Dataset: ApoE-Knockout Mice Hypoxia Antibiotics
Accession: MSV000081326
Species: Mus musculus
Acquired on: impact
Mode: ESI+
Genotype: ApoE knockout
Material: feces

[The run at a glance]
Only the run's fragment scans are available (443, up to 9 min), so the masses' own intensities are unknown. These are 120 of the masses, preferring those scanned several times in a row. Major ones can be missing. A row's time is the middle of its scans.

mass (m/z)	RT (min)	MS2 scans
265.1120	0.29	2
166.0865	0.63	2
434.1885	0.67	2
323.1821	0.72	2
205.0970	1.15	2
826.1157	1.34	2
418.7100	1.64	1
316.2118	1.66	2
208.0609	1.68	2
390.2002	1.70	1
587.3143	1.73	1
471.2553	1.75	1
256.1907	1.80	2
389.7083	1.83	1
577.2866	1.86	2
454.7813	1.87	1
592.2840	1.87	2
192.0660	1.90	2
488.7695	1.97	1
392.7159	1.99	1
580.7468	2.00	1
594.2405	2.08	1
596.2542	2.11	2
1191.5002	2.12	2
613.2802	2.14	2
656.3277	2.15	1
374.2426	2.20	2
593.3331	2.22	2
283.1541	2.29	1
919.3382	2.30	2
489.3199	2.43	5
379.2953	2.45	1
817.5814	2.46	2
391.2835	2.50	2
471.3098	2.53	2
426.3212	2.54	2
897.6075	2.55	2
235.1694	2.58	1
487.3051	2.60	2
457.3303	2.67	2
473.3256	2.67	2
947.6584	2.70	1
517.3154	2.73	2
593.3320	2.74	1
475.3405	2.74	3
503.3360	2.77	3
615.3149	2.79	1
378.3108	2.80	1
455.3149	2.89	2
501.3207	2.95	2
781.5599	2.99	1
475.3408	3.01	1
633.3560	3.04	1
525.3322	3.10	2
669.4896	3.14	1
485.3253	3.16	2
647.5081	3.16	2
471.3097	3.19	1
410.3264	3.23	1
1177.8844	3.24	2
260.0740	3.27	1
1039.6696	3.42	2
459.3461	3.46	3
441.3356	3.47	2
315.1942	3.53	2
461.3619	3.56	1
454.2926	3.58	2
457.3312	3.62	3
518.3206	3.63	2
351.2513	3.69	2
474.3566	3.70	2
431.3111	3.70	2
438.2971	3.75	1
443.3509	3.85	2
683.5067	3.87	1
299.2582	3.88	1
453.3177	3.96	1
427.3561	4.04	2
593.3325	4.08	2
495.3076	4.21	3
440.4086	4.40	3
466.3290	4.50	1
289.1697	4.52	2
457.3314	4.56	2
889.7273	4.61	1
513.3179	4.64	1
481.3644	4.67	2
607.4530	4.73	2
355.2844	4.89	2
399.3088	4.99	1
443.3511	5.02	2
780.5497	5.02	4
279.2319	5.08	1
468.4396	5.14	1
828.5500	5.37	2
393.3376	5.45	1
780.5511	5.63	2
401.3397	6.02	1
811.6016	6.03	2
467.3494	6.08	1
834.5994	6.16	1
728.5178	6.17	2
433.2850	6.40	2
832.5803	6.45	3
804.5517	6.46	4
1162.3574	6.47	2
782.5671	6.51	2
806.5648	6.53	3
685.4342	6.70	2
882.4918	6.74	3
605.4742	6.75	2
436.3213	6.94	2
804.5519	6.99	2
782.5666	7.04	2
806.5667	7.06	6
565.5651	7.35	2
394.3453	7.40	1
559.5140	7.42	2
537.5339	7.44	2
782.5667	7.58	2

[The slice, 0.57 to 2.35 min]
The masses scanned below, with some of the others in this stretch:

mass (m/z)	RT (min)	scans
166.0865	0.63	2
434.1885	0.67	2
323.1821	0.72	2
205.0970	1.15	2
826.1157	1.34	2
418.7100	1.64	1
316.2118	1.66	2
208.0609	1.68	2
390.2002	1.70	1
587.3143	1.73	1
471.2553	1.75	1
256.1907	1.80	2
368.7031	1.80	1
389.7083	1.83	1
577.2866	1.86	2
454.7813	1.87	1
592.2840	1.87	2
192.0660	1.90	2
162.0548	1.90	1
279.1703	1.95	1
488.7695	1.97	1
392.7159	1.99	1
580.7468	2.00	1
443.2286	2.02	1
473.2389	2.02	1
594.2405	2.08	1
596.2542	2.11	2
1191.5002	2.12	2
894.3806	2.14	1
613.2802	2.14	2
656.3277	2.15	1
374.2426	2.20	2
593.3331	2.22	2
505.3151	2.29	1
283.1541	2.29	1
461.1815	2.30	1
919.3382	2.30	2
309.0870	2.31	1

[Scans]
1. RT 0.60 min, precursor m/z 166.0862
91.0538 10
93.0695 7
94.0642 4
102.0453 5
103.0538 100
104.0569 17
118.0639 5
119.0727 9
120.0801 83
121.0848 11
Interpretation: Neutral losses: CH2O2 to 120.0801. Tentatively Phenylalanine, NC(Cc1ccccc1)C(=O)O (C9H11NO2, [M+H]+). (p = 0.66).
Ranked candidates for C9H11NO2 [M+H]+:
Phenylalanine, NC(Cc1ccccc1)C(=O)O 66%
other 34%

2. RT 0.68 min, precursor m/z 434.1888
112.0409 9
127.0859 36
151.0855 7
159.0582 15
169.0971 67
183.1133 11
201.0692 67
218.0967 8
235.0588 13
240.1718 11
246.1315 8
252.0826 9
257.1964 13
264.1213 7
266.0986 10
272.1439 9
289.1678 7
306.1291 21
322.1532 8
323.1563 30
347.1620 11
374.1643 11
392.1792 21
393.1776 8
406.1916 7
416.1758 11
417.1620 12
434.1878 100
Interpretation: Neutral losses: NH3 to 417.1620, C2H2O to 392.1792. C17H32N5O4S2+; most likely C17H31N5O4S2 as [M+H]+. No structure assigned. This scan alone may not settle the call. (p = 0.80)

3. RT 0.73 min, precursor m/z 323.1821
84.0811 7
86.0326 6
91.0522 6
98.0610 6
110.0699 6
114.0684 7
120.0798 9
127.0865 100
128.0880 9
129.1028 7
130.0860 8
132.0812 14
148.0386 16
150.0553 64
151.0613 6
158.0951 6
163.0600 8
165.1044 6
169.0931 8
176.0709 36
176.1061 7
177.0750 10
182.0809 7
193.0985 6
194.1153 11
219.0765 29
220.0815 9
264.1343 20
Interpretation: By mass alone: 129.1028 C6H13N2O+, 127.0865 C6H11N2O+, 84.0811 C5H10N+. Formula candidates: C14H23N6O3+ 0.12.

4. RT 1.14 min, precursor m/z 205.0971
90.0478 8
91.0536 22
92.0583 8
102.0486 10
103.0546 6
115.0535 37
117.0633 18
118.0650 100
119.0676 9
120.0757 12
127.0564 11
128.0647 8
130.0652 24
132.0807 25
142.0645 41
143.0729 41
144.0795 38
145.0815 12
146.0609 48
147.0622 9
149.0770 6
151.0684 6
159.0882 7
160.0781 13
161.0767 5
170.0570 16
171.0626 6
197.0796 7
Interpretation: Neutral losses: C2H5NO2 to 130.0652. C11H13N2O2+; most likely C11H12N2O2 as [M+H]+. No structure assigned. This scan alone may not settle the call. (p = 0.92)

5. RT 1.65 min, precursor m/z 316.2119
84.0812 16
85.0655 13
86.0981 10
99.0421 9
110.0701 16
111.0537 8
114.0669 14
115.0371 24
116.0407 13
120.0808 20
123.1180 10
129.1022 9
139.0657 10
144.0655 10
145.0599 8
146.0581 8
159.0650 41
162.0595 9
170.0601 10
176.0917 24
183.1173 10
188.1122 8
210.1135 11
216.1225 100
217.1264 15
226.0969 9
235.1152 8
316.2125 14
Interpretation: Assigned product ions: 216.1225 C10H18NO4+, 176.0917 C7H14NO4+, 159.0650 C7H11O4+, 120.0808 C8H10N+, 85.0655 C5H9O+, 84.0812 C5H10N+. Tentatively COC(=O)CCC(=O)OCCN1C(C)(C)CC(O)CC1(C)C (C16H29NO5, [M+H]+). (p = 0.58).
Ranked candidates for C16H29NO5 [M+H]+:
COC(=O)CCC(=O)OCCN1C(C)(C)CC(O)CC1(C)C 58%
C=C(CC(=O)OC)OOCCN1C(C)(C)CC(O)CC1(C)C 11%
other 31%

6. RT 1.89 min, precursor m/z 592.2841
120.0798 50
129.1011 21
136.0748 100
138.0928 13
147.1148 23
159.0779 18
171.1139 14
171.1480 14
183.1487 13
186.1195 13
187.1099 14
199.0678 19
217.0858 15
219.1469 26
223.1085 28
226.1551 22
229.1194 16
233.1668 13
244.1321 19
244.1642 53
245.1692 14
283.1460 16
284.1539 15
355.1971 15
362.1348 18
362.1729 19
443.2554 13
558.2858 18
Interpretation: By mass alone: 120.0798 C8H10N+. Possible markers: 120.0798 (phenylalanine immonium).

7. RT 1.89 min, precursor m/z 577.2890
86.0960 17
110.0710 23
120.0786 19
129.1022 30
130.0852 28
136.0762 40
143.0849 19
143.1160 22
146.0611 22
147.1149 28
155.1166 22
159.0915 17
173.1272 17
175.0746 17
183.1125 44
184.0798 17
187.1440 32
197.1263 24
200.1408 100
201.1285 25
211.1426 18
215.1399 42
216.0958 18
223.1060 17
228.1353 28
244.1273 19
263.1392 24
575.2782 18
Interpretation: By mass alone: 159.0915 C10H11N2+, 143.0849 C11H11+, 136.0762 C8H10NO+, 129.1022 C6H13N2O+, 110.0710 C5H8N3+. Possible markers: 159.0915 (tryptophan immonium), 136.0762 (tyrosine immonium), 110.0710 (histidine immonium).

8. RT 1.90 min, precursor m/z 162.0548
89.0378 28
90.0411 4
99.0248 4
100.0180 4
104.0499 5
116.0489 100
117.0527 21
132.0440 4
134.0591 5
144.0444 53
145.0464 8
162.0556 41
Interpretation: Assigned product ions: 144.0444 C9H6NO+, 116.0489 C8H6N+. C9H8NO2+; most likely C9H7NO2 as [M+H]+. No structure assigned. (p = 0.94).
Ranked candidates for C9H7NO2 [M+H]+:
2,4-Quinolinediol, Oc1cc(O)c2ccccc2n1 20%
2,8-Quinolinediol, O=c1ccc2cccc(O)c2[nH]1 6%
quinoline-2,6-diol, Oc1ccc2nc(O)ccc2c1 4%
7-hydroxy-1H-quinolin-2-one, O=c1ccc2ccc(O)cc2[nH]1 4%
other 66%

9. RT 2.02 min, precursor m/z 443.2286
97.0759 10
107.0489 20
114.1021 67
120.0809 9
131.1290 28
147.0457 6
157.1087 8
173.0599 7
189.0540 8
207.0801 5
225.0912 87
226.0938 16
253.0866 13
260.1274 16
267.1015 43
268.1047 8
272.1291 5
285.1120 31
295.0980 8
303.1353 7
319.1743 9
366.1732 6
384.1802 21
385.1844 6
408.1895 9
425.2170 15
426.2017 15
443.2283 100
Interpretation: Fragments: 267.1015 C17H15O3+, 225.0912 C15H13O2+, 114.1021 C5H12N3+. C23H31N4O5+; most likely C23H30N4O5 as [M+H]+. No structure assigned. (p = 0.90)

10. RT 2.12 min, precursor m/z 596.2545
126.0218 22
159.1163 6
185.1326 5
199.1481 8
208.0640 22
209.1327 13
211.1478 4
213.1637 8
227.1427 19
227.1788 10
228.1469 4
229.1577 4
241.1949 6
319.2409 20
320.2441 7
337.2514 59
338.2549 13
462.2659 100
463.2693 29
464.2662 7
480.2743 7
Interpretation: Peaks explained: 337.2514 C24H33O+, 208.0640 C7H14NO4S+. [M+H]+ of C26H45NO10S2; a weak lead is 3-Sulfocholyltaurine, CC(CCC(=O)NCCS(=O)(=O)O)C1CCC2C3C(O)CC4CC(OS(=O)(=O)O)CCC4(C)C3CC(O)C12C or something close to it. (p = 0.53). Class: Steroids and steroid derivatives.
Ranked candidates for C26H45NO10S2 [M+H]+:
3-Sulfocholyltaurine, CC(CCC(=O)NCCS(=O)(=O)O)C1CCC2C3C(O)CC4CC(OS(=O)(=O)O)CCC4(C)C3CC(O)C12C 40%
CC(CCC(=O)NCCS(=O)(=O)O)C1CCC2C3C(OS(=O)(=O)O)CC4CC(O)CCC4(C)C3CC(O)C12C 13%
CC(CCC(=O)NCCS(=O)(=O)O)C1CCC2C3C(OS(=O)(=O)O)C(O)C4CC(O)CCC4(C)C3CCC12C 6%
other 41%

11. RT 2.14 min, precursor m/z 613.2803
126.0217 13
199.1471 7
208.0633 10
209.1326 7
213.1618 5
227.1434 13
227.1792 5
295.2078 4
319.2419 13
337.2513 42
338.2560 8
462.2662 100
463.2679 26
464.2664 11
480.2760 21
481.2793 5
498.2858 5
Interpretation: Comes out with scan 10, and together they fit one molecule, C26H45NO10S2, as [M+H]+ there and [M+NH4]+ here. Assigned ions: 227.1434 C16H19O+, 126.0217 C2H8NO3S+. [M+NH4]+ of C26H45NO10S2; a weak lead is 3-Sulfocholyltaurine, CC(CCC(=O)NCCS(=O)(=O)O)C1CCC2C3C(O)CC4CC(OS(=O)(=O)O)CCC4(C)C3CC(O)C12C or something close to it. (p = 0.52).
Ranked candidates for C26H45NO10S2 [M+NH4]+:
3-Sulfocholyltaurine, CC(CCC(=O)NCCS(=O)(=O)O)C1CCC2C3C(O)CC4CC(OS(=O)(=O)O)CCC4(C)C3CC(O)C12C 28%
CC(CCC(=O)NCCS(=O)(=O)O)C1CCC2C3C(OS(=O)(=O)O)CC4CC(O)CCC4(C)C3CC(O)C12C 14%
CC(CCC(=O)NCCS(=O)(=O)O)C1CCC2C3C(O)CC4CC(O)CCC4(C)C3CC(OS(=O)(=O)O)C12C (in silico) 3%
other 55%

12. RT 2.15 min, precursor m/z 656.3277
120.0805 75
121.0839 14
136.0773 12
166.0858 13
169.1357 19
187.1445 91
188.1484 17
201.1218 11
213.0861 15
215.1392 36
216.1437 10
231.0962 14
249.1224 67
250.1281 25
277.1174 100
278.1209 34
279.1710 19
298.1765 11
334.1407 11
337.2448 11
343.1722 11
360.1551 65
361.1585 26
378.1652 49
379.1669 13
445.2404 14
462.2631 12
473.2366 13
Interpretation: Fragment formulas: 277.1174 C14H17N2O4+, 187.1445 C9H19N2O2+, 120.0805 C8H10N+. C33H46N5O9+; most likely C33H45N5O9 as [M+H]+. No structure assigned. (p = 0.97). Class: Carboxylic acids and derivatives.
Ranked candidates for C33H45N5O9 [M+H]+:
CCC(C)C(NC(=O)C(NC(=O)C(CCC(=O)O)NC(=O)C(N)Cc1ccccc1)C(C)O)C(=O)NC(Cc1ccccc1)C(=O)O (in silico) 12%
CC(C)CC(NC(=O)C(NC(=O)C(CCC(=O)O)NC(=O)C(N)Cc1ccccc1)C(C)O)C(=O)NC(Cc1ccccc1)C(=O)O (in silico) 7%
other 81%

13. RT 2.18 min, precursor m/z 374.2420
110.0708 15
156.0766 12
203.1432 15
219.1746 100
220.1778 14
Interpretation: Peaks explained: 219.1746 C15H23O+, 203.1432 C14H19O+, 156.0766 C6H10N3O2+, 110.0708 C5H8N3+. C21H32N3O3+; most likely C21H31N3O3 as [M+H]+. No structure assigned. (p = 0.97).
Ranked candidates for C21H31N3O3 [M+H]+:
CC(C)(C)c1cc(CNC(Cc2cnc[nH]2)C(=O)O)cc(C(C)(C)C)c1O (in silico) 20%
other 80%

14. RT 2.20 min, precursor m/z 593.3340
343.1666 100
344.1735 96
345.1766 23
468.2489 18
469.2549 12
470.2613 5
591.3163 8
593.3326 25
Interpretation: Fragments: 468.2489 C26H34N3O5+, 343.1666 C19H23N2O4+. C33H45N4O6+; most likely C33H44N4O6 as [M+H]+. No structure assigned. (p = 0.88).
Ranked candidates for C33H44N4O6 [M+H]+:
CCC1=C(C)C(=O)NC1CC1=NC(=Cc2[nH]c(CC3NC(=O)C(CC)C3C)c(C)c2CCC(=O)O)C(CCC(=O)O)=C1C (in silico) 12%
CCC=C(C)C(Cc1[nH]c(C=C2N=C(CC3NC(=O)C(C)=C3CC)C(C)=C2CCC(=O)O)c(CCC(=O)O)c1C)NC=O 4%
other 84%

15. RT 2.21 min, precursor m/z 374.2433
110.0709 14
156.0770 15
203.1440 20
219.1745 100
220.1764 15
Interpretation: C21H32N3O3+; most likely C21H31N3O3 as [M+H]+. No structure assigned. (p = 0.92). Class: Carboxylic acids and derivatives.
Ranked candidates for C21H31N3O3 [M+H]+:
CC(C)(C)c1cc(CNC(Cc2cnc[nH]2)C(=O)O)cc(C(C)(C)C)c1O (in silico) 20%
other 80%

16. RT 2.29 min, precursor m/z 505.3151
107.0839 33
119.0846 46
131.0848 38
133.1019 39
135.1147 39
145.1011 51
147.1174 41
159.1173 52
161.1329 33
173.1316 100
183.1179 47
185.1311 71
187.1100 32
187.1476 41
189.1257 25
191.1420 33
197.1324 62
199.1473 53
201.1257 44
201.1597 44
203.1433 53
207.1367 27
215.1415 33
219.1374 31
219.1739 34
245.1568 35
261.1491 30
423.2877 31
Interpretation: Assigned product ions: 197.1324 C15H17+, 173.1316 C13H17+. Composition C29H45O7+; not identified further. (p = 0.99).
Ranked candidates for C29H44O7 [M+H]+:
COC(=O)CCC(C)C1CCC2C3C(OC(C)=O)CC4CC(OC(C)=O)CCC4(C)C3CC(=O)C12C 5%
COC(=O)CCC(C)C1CCC2C3C(OC(C)=O)CC4C(OC(C)=O)C(=O)CCC4(C)C3CCC12C 4%
COC(=O)CCC(C)C1CCC2C3CCC4CC(OC(C)=O)CCC4(C)C3C(=O)C(OC(C)=O)C12C 4%
other 87%

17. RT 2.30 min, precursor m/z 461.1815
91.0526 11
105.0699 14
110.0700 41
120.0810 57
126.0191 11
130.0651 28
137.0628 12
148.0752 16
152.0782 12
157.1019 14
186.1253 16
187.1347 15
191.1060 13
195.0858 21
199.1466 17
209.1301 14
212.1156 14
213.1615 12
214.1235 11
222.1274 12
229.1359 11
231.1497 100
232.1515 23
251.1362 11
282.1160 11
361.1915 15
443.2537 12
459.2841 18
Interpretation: By mass alone: 130.0651 C9H8N+, 126.0191 C5H4NO3+, 120.0810 C8H10N+, 105.0699 C8H9+. Possible markers: 130.0651 (indole methylene), 120.0810 (phenylalanine immonium).

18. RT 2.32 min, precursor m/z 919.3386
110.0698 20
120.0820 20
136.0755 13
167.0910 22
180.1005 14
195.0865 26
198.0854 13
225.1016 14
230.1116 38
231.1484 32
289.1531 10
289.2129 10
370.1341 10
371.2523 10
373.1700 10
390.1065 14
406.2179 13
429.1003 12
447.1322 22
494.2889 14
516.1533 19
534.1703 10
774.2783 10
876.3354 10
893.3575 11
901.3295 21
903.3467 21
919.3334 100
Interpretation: Neutral losses: H2O to 901.3295, HNCO to 876.3354. By mass alone: 136.0755 C8H10NO+. Possible markers: 136.0755 (tyrosine immonium).

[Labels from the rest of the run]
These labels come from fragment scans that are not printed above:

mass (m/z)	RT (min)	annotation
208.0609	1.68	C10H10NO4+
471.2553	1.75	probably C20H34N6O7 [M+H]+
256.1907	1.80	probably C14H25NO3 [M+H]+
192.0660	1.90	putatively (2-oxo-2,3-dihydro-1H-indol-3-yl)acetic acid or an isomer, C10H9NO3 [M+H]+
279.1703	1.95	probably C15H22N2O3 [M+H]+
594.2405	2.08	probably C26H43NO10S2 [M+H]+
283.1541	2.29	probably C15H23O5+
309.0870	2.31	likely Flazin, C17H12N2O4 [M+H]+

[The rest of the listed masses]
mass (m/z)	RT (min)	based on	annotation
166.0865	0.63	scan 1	tentatively Phenylalanine, C9H11NO2 [M+H]+
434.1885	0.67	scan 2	probably C17H31N5O4S2 [M+H]+
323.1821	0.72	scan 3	unassigned
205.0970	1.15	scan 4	probably C11H12N2O2 [M+H]+
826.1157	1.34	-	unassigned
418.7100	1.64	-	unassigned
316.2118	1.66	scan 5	tentatively COC(=O)CCC(=O)OCCN1C(C)(C)CC(O)CC1(C)C, C16H29NO5 [M+H]+, usually a lab contaminant
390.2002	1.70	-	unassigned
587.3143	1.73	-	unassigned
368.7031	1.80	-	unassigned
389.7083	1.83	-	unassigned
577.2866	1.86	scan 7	unassigned
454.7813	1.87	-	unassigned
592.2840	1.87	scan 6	unassigned
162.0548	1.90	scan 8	probably C9H7NO2 [M+H]+
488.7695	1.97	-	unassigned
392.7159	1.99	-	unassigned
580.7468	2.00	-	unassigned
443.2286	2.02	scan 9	probably C23H30N4O5 [M+H]+
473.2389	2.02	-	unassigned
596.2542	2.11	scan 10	tentatively 3-Sulfocholyltaurine or an isomer, C26H45NO10S2 [M+H]+
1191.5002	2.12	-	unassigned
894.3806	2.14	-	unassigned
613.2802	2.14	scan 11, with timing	probably [M+NH4]+ of the molecule that gives 596.2542 (tentatively 3-Sulfocholyltaurine or an isomer)
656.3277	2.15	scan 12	probably C33H45N5O9 [M+H]+
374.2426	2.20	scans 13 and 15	probably C21H31N3O3 [M+H]+
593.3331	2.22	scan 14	probably C33H44N4O6 [M+H]+
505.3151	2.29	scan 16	C29H45O7+
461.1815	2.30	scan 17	unassigned
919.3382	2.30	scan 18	unassigned

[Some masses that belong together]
- At 2.11 min, 2 masses probably come from one molecule, tentatively 3-Sulfocholyltaurine or an isomer (C26H45NO10S2): 596.2542 [M+H]+ and 613.2802 [M+NH4]+.